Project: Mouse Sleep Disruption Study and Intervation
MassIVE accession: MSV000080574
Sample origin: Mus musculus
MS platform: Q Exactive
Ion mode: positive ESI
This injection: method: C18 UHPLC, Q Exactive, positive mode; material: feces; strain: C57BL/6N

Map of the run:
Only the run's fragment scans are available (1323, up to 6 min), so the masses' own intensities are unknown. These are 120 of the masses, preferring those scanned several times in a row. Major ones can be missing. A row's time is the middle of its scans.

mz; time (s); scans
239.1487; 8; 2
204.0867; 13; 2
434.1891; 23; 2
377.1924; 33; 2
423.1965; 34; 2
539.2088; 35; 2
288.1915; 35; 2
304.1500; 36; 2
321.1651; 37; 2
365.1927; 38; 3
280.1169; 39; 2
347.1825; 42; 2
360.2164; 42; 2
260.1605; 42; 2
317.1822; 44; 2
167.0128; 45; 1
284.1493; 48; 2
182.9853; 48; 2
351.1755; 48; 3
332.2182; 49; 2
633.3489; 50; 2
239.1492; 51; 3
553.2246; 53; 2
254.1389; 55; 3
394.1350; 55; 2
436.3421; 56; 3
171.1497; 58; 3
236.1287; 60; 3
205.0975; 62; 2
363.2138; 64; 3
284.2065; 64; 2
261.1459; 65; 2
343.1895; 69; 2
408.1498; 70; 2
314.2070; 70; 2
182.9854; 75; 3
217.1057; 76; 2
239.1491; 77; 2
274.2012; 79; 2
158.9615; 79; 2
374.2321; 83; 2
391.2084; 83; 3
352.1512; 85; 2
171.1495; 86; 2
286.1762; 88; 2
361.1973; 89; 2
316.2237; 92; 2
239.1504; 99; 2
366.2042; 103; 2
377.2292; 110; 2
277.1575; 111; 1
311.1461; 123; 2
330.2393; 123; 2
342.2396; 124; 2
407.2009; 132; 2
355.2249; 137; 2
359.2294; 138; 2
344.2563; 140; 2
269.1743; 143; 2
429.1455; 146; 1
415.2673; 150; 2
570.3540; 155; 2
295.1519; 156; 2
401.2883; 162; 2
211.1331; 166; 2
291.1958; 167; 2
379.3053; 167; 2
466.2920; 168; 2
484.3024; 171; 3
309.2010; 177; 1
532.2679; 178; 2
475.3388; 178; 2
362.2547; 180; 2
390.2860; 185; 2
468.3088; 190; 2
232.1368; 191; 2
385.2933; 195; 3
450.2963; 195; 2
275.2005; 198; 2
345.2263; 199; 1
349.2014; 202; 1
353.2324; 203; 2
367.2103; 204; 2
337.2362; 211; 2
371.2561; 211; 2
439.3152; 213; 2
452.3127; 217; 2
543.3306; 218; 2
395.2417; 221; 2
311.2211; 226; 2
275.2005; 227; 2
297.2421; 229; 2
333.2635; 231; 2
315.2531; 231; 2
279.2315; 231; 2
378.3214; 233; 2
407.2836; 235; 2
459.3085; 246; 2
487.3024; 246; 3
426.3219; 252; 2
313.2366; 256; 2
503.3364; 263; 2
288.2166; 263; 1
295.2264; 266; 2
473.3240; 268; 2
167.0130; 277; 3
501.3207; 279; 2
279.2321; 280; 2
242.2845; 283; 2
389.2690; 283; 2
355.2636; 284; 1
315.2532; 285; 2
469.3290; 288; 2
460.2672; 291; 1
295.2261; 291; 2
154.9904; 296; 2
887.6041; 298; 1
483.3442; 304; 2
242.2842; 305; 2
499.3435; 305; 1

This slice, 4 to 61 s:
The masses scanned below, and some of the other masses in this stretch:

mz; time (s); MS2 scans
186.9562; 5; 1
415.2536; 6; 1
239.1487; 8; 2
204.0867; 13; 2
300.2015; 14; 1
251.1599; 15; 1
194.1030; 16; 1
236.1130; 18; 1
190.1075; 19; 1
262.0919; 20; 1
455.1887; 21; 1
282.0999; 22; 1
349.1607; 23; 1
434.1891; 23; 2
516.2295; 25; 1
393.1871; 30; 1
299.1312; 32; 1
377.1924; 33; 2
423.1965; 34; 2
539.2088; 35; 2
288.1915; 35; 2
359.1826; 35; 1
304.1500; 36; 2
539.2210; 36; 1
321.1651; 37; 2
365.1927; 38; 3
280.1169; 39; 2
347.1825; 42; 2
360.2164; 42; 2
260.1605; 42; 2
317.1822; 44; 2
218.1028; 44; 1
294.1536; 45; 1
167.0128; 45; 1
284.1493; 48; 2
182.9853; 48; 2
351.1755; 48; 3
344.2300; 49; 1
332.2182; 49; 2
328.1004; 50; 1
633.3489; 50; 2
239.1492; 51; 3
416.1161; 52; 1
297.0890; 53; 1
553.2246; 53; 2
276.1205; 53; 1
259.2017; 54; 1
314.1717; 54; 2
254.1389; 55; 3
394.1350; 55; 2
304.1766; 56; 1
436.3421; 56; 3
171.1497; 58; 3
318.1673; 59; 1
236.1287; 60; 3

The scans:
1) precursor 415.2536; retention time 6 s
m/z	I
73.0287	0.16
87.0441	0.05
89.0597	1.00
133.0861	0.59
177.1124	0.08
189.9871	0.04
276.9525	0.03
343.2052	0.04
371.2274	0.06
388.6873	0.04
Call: Best structure, with high confidence: Nonaethylene glycol, OCCOCCOCCOCCOCCOCCOCCOCCOCCO (C18H38O10, [M+H]+). Confidence 0.90. Likely class: Organooxygen compounds.
Annotated peaks: m/z 73.0287 C3H5O2+ | m/z 87.0441 C4H7O2+ | m/z 89.0597 C4H9O2+ | m/z 133.0861 C6H13O3+ | m/z 177.1124 C8H17O4+ | m/z 371.2274 C16H35O9+ (C2H4O lost)
Ranked candidates for C18H38O10 [M+H]+: Nonaethylene glycol, OCCOCCOCCOCCOCCOCCOCCOCCOCCO, p=0.90 | not listed, p=0.10

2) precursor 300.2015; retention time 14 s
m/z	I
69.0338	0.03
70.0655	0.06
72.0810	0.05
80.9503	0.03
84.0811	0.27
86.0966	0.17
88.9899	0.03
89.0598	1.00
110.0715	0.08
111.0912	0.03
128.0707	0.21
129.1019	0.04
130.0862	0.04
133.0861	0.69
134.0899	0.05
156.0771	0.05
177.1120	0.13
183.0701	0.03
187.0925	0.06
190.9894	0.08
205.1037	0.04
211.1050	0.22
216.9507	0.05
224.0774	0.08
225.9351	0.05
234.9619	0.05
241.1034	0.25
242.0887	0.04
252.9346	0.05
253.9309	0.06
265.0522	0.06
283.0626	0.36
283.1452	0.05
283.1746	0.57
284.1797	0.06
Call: Tentative composition C12H30NO7+. Confidence 0.66.
Annotated peaks: m/z 89.0598 C4H9O2+ | m/z 133.0861 C6H13O3+ | m/z 283.1746 C12H27O7+ (NH3 lost)

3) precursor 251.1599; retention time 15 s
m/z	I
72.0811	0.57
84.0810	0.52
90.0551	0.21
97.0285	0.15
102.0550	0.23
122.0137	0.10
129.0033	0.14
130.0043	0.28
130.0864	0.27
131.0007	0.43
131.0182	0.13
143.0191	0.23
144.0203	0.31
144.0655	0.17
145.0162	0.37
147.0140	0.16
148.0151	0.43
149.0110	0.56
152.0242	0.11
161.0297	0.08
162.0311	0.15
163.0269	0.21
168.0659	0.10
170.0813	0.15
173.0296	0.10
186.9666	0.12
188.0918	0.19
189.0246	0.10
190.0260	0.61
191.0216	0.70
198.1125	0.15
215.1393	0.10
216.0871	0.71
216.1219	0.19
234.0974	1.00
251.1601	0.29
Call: Likely formula C10H22N2O5 ([M+H]+, ion C10H23N2O5+). Some main peaks are unassigned, so the spectrum may be mixed.

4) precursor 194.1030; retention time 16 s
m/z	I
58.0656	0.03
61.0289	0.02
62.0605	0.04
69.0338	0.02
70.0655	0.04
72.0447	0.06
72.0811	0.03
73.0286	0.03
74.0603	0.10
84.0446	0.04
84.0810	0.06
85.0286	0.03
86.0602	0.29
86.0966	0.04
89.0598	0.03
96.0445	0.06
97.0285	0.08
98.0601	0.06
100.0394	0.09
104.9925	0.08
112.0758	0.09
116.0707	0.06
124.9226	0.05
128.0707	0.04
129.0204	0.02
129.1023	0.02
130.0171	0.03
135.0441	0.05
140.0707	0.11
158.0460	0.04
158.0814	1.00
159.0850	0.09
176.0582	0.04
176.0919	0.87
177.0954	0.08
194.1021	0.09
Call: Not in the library, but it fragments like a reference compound (CCCCNC(C=O)C(O)C(O)C(O)CO) offset by -42.0470 = -C3H6. That gives C7H15NO5 ([M+H]+). The scaffold is a hypothesis.
Annotated peaks: m/z 70.0655 C4H8N+ | m/z 72.0447 C3H6NO+ | m/z 74.0603 C3H8NO+ | m/z 84.0446 C4H6NO+ | m/z 84.0810 C5H10N+ | m/z 85.0286 C4H5O2+ | m/z 86.0602 C4H8NO+ | m/z 86.0966 C5H12N+ | m/z 98.0601 C5H8NO+ | m/z 112.0758 C6H10NO+ | m/z 116.0707 C5H10NO2+ (C2H6O3 lost) | m/z 128.0707 C6H10NO2+ | m/z 140.0707 C7H10NO2+ (3 H2O lost) | m/z 158.0814 C7H12NO3+ (2 H2O lost) | m/z 176.0919 C7H14NO4+ (H2O lost) | m/z 194.1021 precursor

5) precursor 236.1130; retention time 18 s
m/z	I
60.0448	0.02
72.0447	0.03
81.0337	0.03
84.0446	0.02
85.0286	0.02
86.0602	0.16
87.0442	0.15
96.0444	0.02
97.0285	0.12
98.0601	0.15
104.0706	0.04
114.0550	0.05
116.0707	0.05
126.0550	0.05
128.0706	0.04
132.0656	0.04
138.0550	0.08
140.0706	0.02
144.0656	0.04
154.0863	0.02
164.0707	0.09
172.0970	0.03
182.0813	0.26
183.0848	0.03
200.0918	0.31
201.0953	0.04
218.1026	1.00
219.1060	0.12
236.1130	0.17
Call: Level 3: related to the [M+H]+ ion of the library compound, CC(CO)NC(C=O)C(O)C(O)C(O)CO, with -H2 (-2.0157 Da). Formula C9H17NO6, [M+H]+. The scaffold is a hypothesis.
Annotated peaks: m/z 72.0447 C3H6NO+ | m/z 84.0446 C4H6NO+ | m/z 85.0286 C4H5O2+ | m/z 86.0602 C4H8NO+ | m/z 96.0444 C5H6NO+ | m/z 97.0285 C5H5O2+ | m/z 98.0601 C5H8NO+ | m/z 114.0550 C5H8NO2+ | m/z 116.0707 C5H10NO2+ | m/z 126.0550 C6H8NO2+ | m/z 128.0706 C6H10NO2+ | m/z 138.0550 C7H8NO2+ | m/z 140.0706 C7H10NO2+ | m/z 144.0656 C6H10NO3+ (C3H8O3 lost) | m/z 154.0863 C8H12NO2+ | m/z 164.0707 C9H10NO2+ | m/z 172.0970 C8H14NO3+ (CH2O2 + H2O lost) | m/z 182.0813 C9H12NO3+ (3 H2O lost) | m/z 200.0918 C9H14NO4+ (2 H2O lost) | m/z 218.1026 C9H16NO5+ (H2O lost) | m/z 236.1130 precursor

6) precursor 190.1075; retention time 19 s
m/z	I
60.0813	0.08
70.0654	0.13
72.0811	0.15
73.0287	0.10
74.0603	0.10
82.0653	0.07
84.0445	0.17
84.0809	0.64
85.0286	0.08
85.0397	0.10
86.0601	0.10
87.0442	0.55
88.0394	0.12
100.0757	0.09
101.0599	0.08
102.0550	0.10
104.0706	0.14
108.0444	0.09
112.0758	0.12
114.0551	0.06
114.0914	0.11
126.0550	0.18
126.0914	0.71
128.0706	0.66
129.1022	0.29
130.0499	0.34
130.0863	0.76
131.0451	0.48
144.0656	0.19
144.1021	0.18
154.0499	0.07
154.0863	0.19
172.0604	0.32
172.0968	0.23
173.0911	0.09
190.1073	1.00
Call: Composition C8H16NO4+; not identified further. Confidence 1.00. Likely class: Carboxylic acids and derivatives.
Annotated peaks: m/z 60.0813 C3H10N+ | m/z 70.0654 C4H8N+ | m/z 72.0811 C4H10N+ | m/z 73.0287 C3H5O2+ | m/z 74.0603 C3H8NO+ | m/z 82.0653 C5H8N+ | m/z 84.0445 C4H6NO+ | m/z 84.0809 C5H10N+ | m/z 85.0286 C4H5O2+ | m/z 86.0601 C4H8NO+ | m/z 87.0442 C4H7O2+ | m/z 88.0394 C3H6NO2+ | m/z 100.0757 C5H10NO+ (C3H6O3 lost) | m/z 101.0599 C5H9O2+ (C3H7NO2 lost) | m/z 102.0550 C4H8NO2+ (C4H8O2 lost) | m/z 104.0706 C4H10NO2+ (C4H6O2 lost) | m/z 108.0444 C6H6NO+ | m/z 112.0758 C6H10NO+ (C2H6O3 lost) | m/z 114.0551 C5H8NO2+ (C3H8O2 lost) | m/z 114.0914 C6H12NO+ (C2H4O3 lost) | m/z 126.0550 C6H8NO2+ | m/z 126.0914 C7H12NO+ (CH2O2 + H2O lost) | m/z 128.0706 C6H10NO2+ (C2H6O2 lost) | m/z 130.0499 C5H8NO3+ (C3H8O lost) | m/z 130.0863 C6H12NO2+ (C2H4O2 lost) | m/z 144.0656 C6H10NO3+ (C2H6O lost) | m/z 144.1021 C7H14NO2+ (CH2O2 lost) | m/z 154.0863 C8H12NO2+ (2 H2O lost) | m/z 172.0968 C8H14NO3+ (H2O lost) | m/z 190.1073 precursor

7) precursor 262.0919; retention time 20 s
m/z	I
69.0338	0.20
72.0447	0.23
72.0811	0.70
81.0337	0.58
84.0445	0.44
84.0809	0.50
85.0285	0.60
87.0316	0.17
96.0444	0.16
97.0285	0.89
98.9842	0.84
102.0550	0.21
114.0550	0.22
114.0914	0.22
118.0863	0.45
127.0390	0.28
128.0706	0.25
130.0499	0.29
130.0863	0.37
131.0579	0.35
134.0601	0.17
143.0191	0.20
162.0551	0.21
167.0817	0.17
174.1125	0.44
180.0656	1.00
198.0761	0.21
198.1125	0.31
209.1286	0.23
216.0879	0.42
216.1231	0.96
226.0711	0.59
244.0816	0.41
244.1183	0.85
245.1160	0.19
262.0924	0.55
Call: Composition C10H16NO7+; not identified further. Confidence 0.94.
Annotated peaks: m/z 69.0338 C4H5O+ | m/z 72.0447 C3H6NO+ | m/z 72.0811 C4H10N+ | m/z 81.0337 C5H5O+ | m/z 84.0445 C4H6NO+ | m/z 84.0809 C5H10N+ | m/z 85.0285 C4H5O2+ | m/z 96.0444 C5H6NO+ | m/z 97.0285 C5H5O2+ | m/z 102.0550 C4H8NO2+ | m/z 114.0550 C5H8NO2+ | m/z 114.0914 C6H12NO+ | m/z 118.0863 C5H12NO2+ | m/z 127.0390 C6H7O3+ | m/z 128.0706 C6H10NO2+ | m/z 130.0499 C5H8NO3+ | m/z 130.0863 C6H12NO2+ | m/z 134.0601 C8H8NO+ | m/z 162.0551 C9H8NO2+ | m/z 174.1125 C8H16NO3+ (C2O4 lost) | m/z 180.0656 C9H10NO3+ | m/z 198.0761 C9H12NO4+ (CH2O2 + H2O lost) | m/z 216.0879 C9H14NO5+ (CH2O2 lost) | m/z 226.0711 C10H12NO5+ (2 H2O lost) | m/z 244.0816 C10H14NO6+ (H2O lost) | m/z 262.0924 precursor

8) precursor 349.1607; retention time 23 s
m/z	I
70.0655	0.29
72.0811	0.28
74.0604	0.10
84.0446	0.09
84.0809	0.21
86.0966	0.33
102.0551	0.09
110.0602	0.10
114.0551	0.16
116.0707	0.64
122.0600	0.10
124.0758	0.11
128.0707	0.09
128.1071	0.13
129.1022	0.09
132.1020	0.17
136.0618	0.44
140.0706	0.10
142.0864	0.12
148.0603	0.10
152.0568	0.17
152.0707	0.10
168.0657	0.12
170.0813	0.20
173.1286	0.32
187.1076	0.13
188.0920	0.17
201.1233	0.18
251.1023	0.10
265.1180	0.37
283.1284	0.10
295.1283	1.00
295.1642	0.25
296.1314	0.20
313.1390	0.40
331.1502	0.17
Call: Likely formula C14H24N2O8 ([M+H]+, ion C14H25N2O8+). Confidence 0.77.
Annotated peaks: m/z 70.0655 C4H8N+ | m/z 72.0811 C4H10N+ | m/z 74.0604 C3H8NO+ | m/z 84.0446 C4H6NO+ | m/z 84.0809 C5H10N+ | m/z 86.0966 C5H12N+ | m/z 102.0551 C4H8NO2+ | m/z 110.0602 C6H8NO+ | m/z 114.0551 C5H8NO2+ | m/z 116.0707 C5H10NO2+ | m/z 122.0600 C7H8NO+ | m/z 124.0758 C7H10NO+ | m/z 128.0707 C6H10NO2+ | m/z 128.1071 C7H14NO+ | m/z 129.1022 C6H13N2O+ | m/z 132.1020 C6H14NO2+ | m/z 140.0706 C7H10NO2+ | m/z 142.0864 C7H12NO2+ | m/z 148.0603 C5H10NO4+ | m/z 152.0707 C8H10NO2+ | m/z 168.0657 C8H10NO3+ | m/z 170.0813 C8H12NO3+ | m/z 173.1286 C8H17N2O2+ | m/z 187.1076 C8H15N2O3+ | m/z 188.0920 C8H14NO4+ | m/z 201.1233 C9H17N2O3+ | m/z 251.1023 C12H15N2O4+ | m/z 265.1180 C13H17N2O4+ | m/z 283.1284 C13H19N2O5+ | m/z 295.1283 C14H19N2O5+ (3 H2O lost) | m/z 313.1390 C14H21N2O6+ (2 H2O lost) | m/z 331.1502 C14H23N2O7+ (H2O lost)
Ranked candidates for C14H24N2O8 [M+H]+: CC(NCC(=O)C(O)C(O)C(O)CO)C(=O)N1CCCC1C(=O)O (in silico), p=0.12 | not listed, p=0.88

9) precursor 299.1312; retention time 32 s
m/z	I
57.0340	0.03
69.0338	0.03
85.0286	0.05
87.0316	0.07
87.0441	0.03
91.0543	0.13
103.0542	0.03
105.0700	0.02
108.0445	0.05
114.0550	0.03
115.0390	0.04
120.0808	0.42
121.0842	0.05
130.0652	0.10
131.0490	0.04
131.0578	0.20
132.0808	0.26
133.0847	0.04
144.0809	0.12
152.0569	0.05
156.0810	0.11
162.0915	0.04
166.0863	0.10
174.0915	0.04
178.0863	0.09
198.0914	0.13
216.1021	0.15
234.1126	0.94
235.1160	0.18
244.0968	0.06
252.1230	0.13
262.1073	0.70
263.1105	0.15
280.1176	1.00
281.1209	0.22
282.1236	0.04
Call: Low-mass fragments fit 156.0810 C11H10N+, 144.0809 C10H10N+, 132.0808 C9H10N+, 130.0652 C9H8N+, 120.0808 C8H10N+, 91.0543 C7H7+, 85.0286 C4H5O2+. Commonly read as 120.0808 (phenylalanine immonium), though other structures fit. No confident formula. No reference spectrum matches.

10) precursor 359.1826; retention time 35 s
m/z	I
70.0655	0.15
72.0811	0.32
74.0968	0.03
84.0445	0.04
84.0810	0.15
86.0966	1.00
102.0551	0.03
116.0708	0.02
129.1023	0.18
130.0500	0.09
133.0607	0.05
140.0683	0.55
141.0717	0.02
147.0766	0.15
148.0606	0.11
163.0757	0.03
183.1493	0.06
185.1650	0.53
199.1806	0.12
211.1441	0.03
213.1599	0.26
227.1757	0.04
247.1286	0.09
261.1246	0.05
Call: Tentative composition C17H23N6O3+. Another ion of the same compound would help confirm this. Confidence 0.73.
Annotated peaks: m/z 70.0655 C4H8N+ | m/z 72.0811 C4H10N+ | m/z 84.0810 C5H10N+ | m/z 86.0966 C5H12N+ | m/z 129.1023 C6H13N2O+ | m/z 130.0500 C5H8NO3+ | m/z 133.0607 C4H9N2O3+ | m/z 147.0766 C5H11N2O3+ | m/z 183.1493 C10H19N2O+ | m/z 261.1246 C14H17N2O3+ (C3H6N4 lost)

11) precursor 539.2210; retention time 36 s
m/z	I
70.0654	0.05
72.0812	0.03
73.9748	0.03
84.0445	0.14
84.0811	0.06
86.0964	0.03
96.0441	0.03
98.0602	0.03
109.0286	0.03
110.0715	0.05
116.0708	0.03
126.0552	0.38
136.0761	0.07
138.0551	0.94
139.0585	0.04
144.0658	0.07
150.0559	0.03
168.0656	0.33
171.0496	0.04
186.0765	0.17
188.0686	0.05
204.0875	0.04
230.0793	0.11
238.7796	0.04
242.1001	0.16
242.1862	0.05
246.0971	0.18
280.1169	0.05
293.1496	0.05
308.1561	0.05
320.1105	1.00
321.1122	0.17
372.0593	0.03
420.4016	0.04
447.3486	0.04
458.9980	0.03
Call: Low-mass fragments fit 144.0658 C6H10NO3+, 138.0551 C7H8NO2+, 136.0761 C8H10NO+, 126.0552 C6H8NO2+, 84.0811 C5H10N+, 84.0445 C4H6NO+, 70.0654 C4H8N+. Tentative formulas, best first: C29H35N2O6S+, score 0.11. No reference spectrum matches.

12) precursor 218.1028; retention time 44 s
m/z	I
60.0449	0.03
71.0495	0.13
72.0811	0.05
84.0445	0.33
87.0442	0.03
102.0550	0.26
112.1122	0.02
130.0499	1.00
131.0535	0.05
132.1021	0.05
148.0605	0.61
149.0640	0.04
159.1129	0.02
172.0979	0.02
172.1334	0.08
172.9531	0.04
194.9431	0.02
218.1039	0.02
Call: Likely formula C9H15NO5 ([M+H]+, ion C9H16NO5+). Confidence 0.98. Likely class: Carboxylic acids and derivatives.
Annotated peaks: m/z 71.0495 C4H7O+ | m/z 72.0811 C4H10N+ | m/z 84.0445 C4H6NO+ | m/z 102.0550 C4H8NO2+ | m/z 130.0499 C5H8NO3+ (C4H8O2 lost) | m/z 132.1021 C6H14NO2+ (C3H2O3 lost) | m/z 148.0605 C5H10NO4+ (C4H6O lost) | m/z 218.1039 precursor
Ranked candidates for C9H15NO5 [M+H]+: 2-(butanoylamino)pentanedioic acid, CCCC(=O)NC(CCC(=O)O)C(=O)O, p=0.43 | not listed, p=0.57

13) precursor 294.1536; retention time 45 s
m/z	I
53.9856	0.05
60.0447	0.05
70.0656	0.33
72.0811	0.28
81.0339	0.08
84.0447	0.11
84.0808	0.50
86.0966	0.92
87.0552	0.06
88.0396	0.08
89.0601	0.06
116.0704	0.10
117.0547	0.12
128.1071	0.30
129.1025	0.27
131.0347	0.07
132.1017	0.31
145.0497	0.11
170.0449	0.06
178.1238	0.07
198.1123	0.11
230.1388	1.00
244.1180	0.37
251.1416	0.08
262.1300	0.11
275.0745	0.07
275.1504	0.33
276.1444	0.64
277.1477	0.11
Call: Tentative composition C12H24NO7+. Confidence 0.54.
Annotated peaks: m/z 60.0447 C2H6NO+ | m/z 70.0656 C4H8N+ | m/z 72.0811 C4H10N+ | m/z 81.0339 C5H5O+ | m/z 84.0447 C4H6NO+ | m/z 84.0808 C5H10N+ | m/z 86.0966 C5H12N+ | m/z 88.0396 C3H6NO2+ | m/z 89.0601 C4H9O2+ | m/z 116.0704 C5H10NO2+ | m/z 117.0547 C5H9O3+ | m/z 128.1071 C7H14NO+ | m/z 131.0347 C5H7O4+ | m/z 132.1017 C6H14NO2+ | m/z 145.0497 C6H9O4+ | m/z 178.1238 C11H16NO+ | m/z 198.1123 C10H16NO3+ | m/z 230.1388 C11H20NO4+ (CH2O2 + H2O lost) | m/z 244.1180 C11H18NO5+ | m/z 262.1300 C11H20NO6+ (CH4O lost) | m/z 276.1444 C12H22NO6+ (H2O lost)

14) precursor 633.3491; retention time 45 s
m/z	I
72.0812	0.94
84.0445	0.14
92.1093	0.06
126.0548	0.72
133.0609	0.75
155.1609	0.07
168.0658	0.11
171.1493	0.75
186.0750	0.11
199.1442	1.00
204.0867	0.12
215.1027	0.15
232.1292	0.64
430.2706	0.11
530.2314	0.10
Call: Likely formula C27H48N6O11 ([M+H]+, ion C27H49N6O11+). Confidence 0.99. Likely class: Saccharolipids.
Annotated peaks: m/z 72.0812 C4H10N+ | m/z 84.0445 C4H6NO+ | m/z 126.0548 C6H8NO2+ | m/z 133.0609 C4H9N2O3+ | m/z 168.0658 C8H10NO3+ | m/z 171.1493 C9H19N2O+ | m/z 186.0750 C6H10N4O3+• | m/z 199.1442 C10H19N2O2+ | m/z 204.0867 C8H14NO5+ | m/z 215.1027 C9H15N2O4+ | m/z 232.1292 C9H18N3O4+ | m/z 430.2706 C24H36N3O4+
Ranked candidates for C27H48N6O11 [M+H]+: CC(=O)NC1C(NC(=O)CC(NC(=O)C(NC(=O)C(NC(=O)C(N)C(C)C)C(C)C)C(C)C)C(=O)O)OC(CO)C(O)C1O (in silico), p=0.19 | not listed, p=0.81

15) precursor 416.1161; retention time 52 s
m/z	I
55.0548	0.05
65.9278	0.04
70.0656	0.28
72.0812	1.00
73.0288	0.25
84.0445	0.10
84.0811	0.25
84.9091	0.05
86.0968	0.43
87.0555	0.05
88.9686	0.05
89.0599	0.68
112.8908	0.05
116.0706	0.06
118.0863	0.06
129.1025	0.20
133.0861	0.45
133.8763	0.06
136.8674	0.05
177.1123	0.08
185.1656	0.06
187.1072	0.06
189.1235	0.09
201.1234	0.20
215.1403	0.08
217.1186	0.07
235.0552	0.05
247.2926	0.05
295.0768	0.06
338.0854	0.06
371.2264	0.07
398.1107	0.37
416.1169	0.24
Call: Likely formula C15H23NO11 ([M+Na]+, ion C15H23NNaO11+). Another ion of the same compound would help confirm this. Confidence 0.90.
Annotated peaks: m/z 55.0548 C4H7+ | m/z 70.0656 C4H8N+ | m/z 72.0812 C4H10N+ | m/z 73.0288 C3H5O2+ | m/z 84.0445 C4H6NO+ | m/z 84.0811 C5H10N+ | m/z 86.0968 C5H12N+ | m/z 89.0599 C4H9O2+ | m/z 116.0706 C5H10NO2+ | m/z 118.0863 C5H12NO2+ | m/z 133.0861 C6H13O3+ | m/z 177.1123 C8H17O4+ | m/z 338.0854 C13H17NNaO8+ (C2H6O3 lost) | m/z 416.1169 precursor

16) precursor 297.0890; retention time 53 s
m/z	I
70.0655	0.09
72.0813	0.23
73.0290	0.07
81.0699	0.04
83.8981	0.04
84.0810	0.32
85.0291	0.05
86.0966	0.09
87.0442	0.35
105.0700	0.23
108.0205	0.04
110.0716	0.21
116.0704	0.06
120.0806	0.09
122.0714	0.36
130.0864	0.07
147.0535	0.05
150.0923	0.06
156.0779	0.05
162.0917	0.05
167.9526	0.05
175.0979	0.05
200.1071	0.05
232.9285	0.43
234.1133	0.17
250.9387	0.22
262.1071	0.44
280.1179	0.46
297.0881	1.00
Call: Low-mass fragments fit 130.0864 C6H12NO2+, 120.0806 C8H10N+, 116.0704 C5H10NO2+, 105.0700 C8H9+, 87.0442 C4H7O2+, 86.0966 C5H12N+, 85.0291 C4H5O2+, 84.0810 C5H10N+, 81.0699 C6H9+, 73.0290 C3H5O2+, 72.0813 C4H10N+, 70.0655 C4H8N+. Commonly read as 120.0806 (phenylalanine immonium), 86.0966 (leucine or isoleucine immonium), 84.0810 (lysine or pipecolate immonium), though other structures fit. No confident formula. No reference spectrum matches.

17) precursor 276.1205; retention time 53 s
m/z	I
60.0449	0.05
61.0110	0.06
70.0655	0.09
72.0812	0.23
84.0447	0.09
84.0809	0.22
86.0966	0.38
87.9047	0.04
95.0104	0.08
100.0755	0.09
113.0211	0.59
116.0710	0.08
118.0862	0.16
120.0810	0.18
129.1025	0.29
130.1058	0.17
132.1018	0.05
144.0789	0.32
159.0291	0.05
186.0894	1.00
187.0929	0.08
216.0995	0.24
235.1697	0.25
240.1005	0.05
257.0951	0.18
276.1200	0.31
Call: Likely formula C13H19NO4 ([M+Na]+, ion C13H19NNaO4+). Confidence 0.92. Likely class: Benzene and substituted derivatives.
Annotated peaks: m/z 60.0449 C2H6NO+ | m/z 70.0655 C4H8N+ | m/z 72.0812 C4H10N+ | m/z 84.0447 C4H6NO+ | m/z 84.0809 C5H10N+ | m/z 86.0966 C5H12N+ | m/z 95.0104 C3H4NaO2+ | m/z 100.0755 C5H10NO+ | m/z 113.0211 C3H6NaO3+ | m/z 116.0710 C5H10NO2+ | m/z 118.0862 C5H12NO2+ | m/z 120.0810 C8H10N+ | m/z 132.1018 C6H14NO2+ | m/z 144.0789 C8H11NNa+ | m/z 186.0894 C10H13NNaO+ (C3H6O3 lost) | m/z 216.0995 C11H15NNaO2+ (C2H4O2 lost) | m/z 276.1200 precursor

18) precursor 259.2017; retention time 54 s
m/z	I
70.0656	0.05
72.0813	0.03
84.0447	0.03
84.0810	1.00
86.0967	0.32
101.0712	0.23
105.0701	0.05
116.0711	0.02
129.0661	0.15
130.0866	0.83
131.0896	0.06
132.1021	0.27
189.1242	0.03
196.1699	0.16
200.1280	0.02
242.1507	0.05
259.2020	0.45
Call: Likely formula C13H26N2O3 ([M+H]+, ion C13H27N2O3+). Confidence 0.95. Likely class: Carboxylic acids and derivatives.
Annotated peaks: m/z 70.0656 C4H8N+ | m/z 84.0810 C5H10N+ | m/z 86.0967 C5H12N+ | m/z 101.0712 C4H9N2O+ | m/z 105.0701 C8H9+ | m/z 129.0661 C5H9N2O2+ | m/z 130.0866 C6H12NO2+ | m/z 132.1021 C6H14NO2+ | m/z 196.1699 C12H22NO+ (CH5NO2 lost) | m/z 259.2020 precursor

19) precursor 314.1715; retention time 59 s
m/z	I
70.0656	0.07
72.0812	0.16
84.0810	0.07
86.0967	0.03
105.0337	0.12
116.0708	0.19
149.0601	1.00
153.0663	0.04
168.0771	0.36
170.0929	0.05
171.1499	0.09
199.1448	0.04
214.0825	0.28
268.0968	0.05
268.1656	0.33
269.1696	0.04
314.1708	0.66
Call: Tentative composition C14H24N3O5+. Another ion of the same compound would help confirm this. Confidence 0.61.
Annotated peaks: m/z 70.0656 C4H8N+ | m/z 72.0812 C4H10N+ | m/z 84.0810 C5H10N+ | m/z 105.0337 C7H5O+ | m/z 116.0708 C5H10NO2+ | m/z 149.0601 C9H9O2+ | m/z 168.0771 C7H10N3O2+ | m/z 170.0929 C7H12N3O2+ | m/z 171.1499 C9H19N2O+ | m/z 214.0825 C8H12N3O4+ | m/z 268.1656 C13H22N3O3+ (CH2O2 lost) | m/z 314.1708 precursor

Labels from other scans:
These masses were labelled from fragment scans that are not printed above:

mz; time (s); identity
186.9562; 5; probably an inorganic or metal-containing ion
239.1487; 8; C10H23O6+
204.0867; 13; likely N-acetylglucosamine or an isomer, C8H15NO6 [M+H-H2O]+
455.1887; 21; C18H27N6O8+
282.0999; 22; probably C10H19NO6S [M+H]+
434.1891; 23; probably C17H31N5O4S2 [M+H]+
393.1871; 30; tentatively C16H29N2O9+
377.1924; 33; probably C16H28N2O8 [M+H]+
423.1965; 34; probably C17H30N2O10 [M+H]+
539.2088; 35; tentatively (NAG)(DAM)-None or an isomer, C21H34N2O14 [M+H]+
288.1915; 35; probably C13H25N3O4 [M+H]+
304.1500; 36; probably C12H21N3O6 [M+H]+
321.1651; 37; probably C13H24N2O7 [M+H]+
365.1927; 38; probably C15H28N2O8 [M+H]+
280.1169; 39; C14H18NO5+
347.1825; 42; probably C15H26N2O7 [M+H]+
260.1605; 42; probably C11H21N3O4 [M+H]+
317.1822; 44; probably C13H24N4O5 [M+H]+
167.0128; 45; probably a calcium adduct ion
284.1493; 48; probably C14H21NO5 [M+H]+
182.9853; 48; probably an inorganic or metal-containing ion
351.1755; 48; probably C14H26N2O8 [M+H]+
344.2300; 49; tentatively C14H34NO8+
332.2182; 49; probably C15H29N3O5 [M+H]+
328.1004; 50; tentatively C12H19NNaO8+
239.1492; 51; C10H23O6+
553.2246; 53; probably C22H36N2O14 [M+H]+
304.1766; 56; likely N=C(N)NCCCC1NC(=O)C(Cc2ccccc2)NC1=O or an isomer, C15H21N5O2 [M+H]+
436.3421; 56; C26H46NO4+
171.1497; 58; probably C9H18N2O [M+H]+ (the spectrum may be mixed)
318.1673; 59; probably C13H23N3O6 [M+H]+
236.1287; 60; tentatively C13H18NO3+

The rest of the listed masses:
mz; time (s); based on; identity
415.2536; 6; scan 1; Nonaethylene glycol, C18H38O10 [M+H]+, usually a lab contaminant
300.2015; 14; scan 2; tentatively C12H30NO7+
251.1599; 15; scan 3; probably C10H22N2O5 [M+H]+ (the spectrum may be mixed)
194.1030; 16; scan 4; probably C7H15NO5 [M+H]+
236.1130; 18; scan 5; probably C9H17NO6 [M+H]+
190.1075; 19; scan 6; C8H16NO4+
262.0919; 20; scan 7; C10H16NO7+
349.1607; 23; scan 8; probably C14H24N2O8 [M+H]+
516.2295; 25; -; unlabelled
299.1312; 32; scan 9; unlabelled
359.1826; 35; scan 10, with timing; tentatively C17H23N6O3+, though it may just be [M+H-H2O]+ of the molecule that gives 377.1924 (C16H28N2O8)
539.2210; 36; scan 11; unlabelled
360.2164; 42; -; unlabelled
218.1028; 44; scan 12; probably C9H15NO5 [M+H]+
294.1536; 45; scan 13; tentatively C12H24NO7+
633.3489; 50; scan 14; probably C27H48N6O11 [M+H]+
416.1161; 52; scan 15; probably C15H23NO11 [M+Na]+
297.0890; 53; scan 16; unlabelled
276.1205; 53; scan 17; probably C13H19NO4 [M+Na]+
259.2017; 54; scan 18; probably C13H26N2O3 [M+H]+
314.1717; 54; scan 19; tentatively C14H24N3O5+
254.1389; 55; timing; probably [M+H]+ of the molecule that gives 276.1205 (C13H19NO4)
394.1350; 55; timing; probably [M+H]+ of the molecule that gives 416.1161 (C15H23NO11)

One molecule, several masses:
- At 52 s, 2 masses probably come from one molecule, C15H23NO11: 416.1161 [M+Na]+ and 394.1350 [M+H]+.
- At 53 s, 2 masses probably come from one molecule, C13H19NO4: 276.1205 [M+Na]+ and 254.1389 [M+H]+.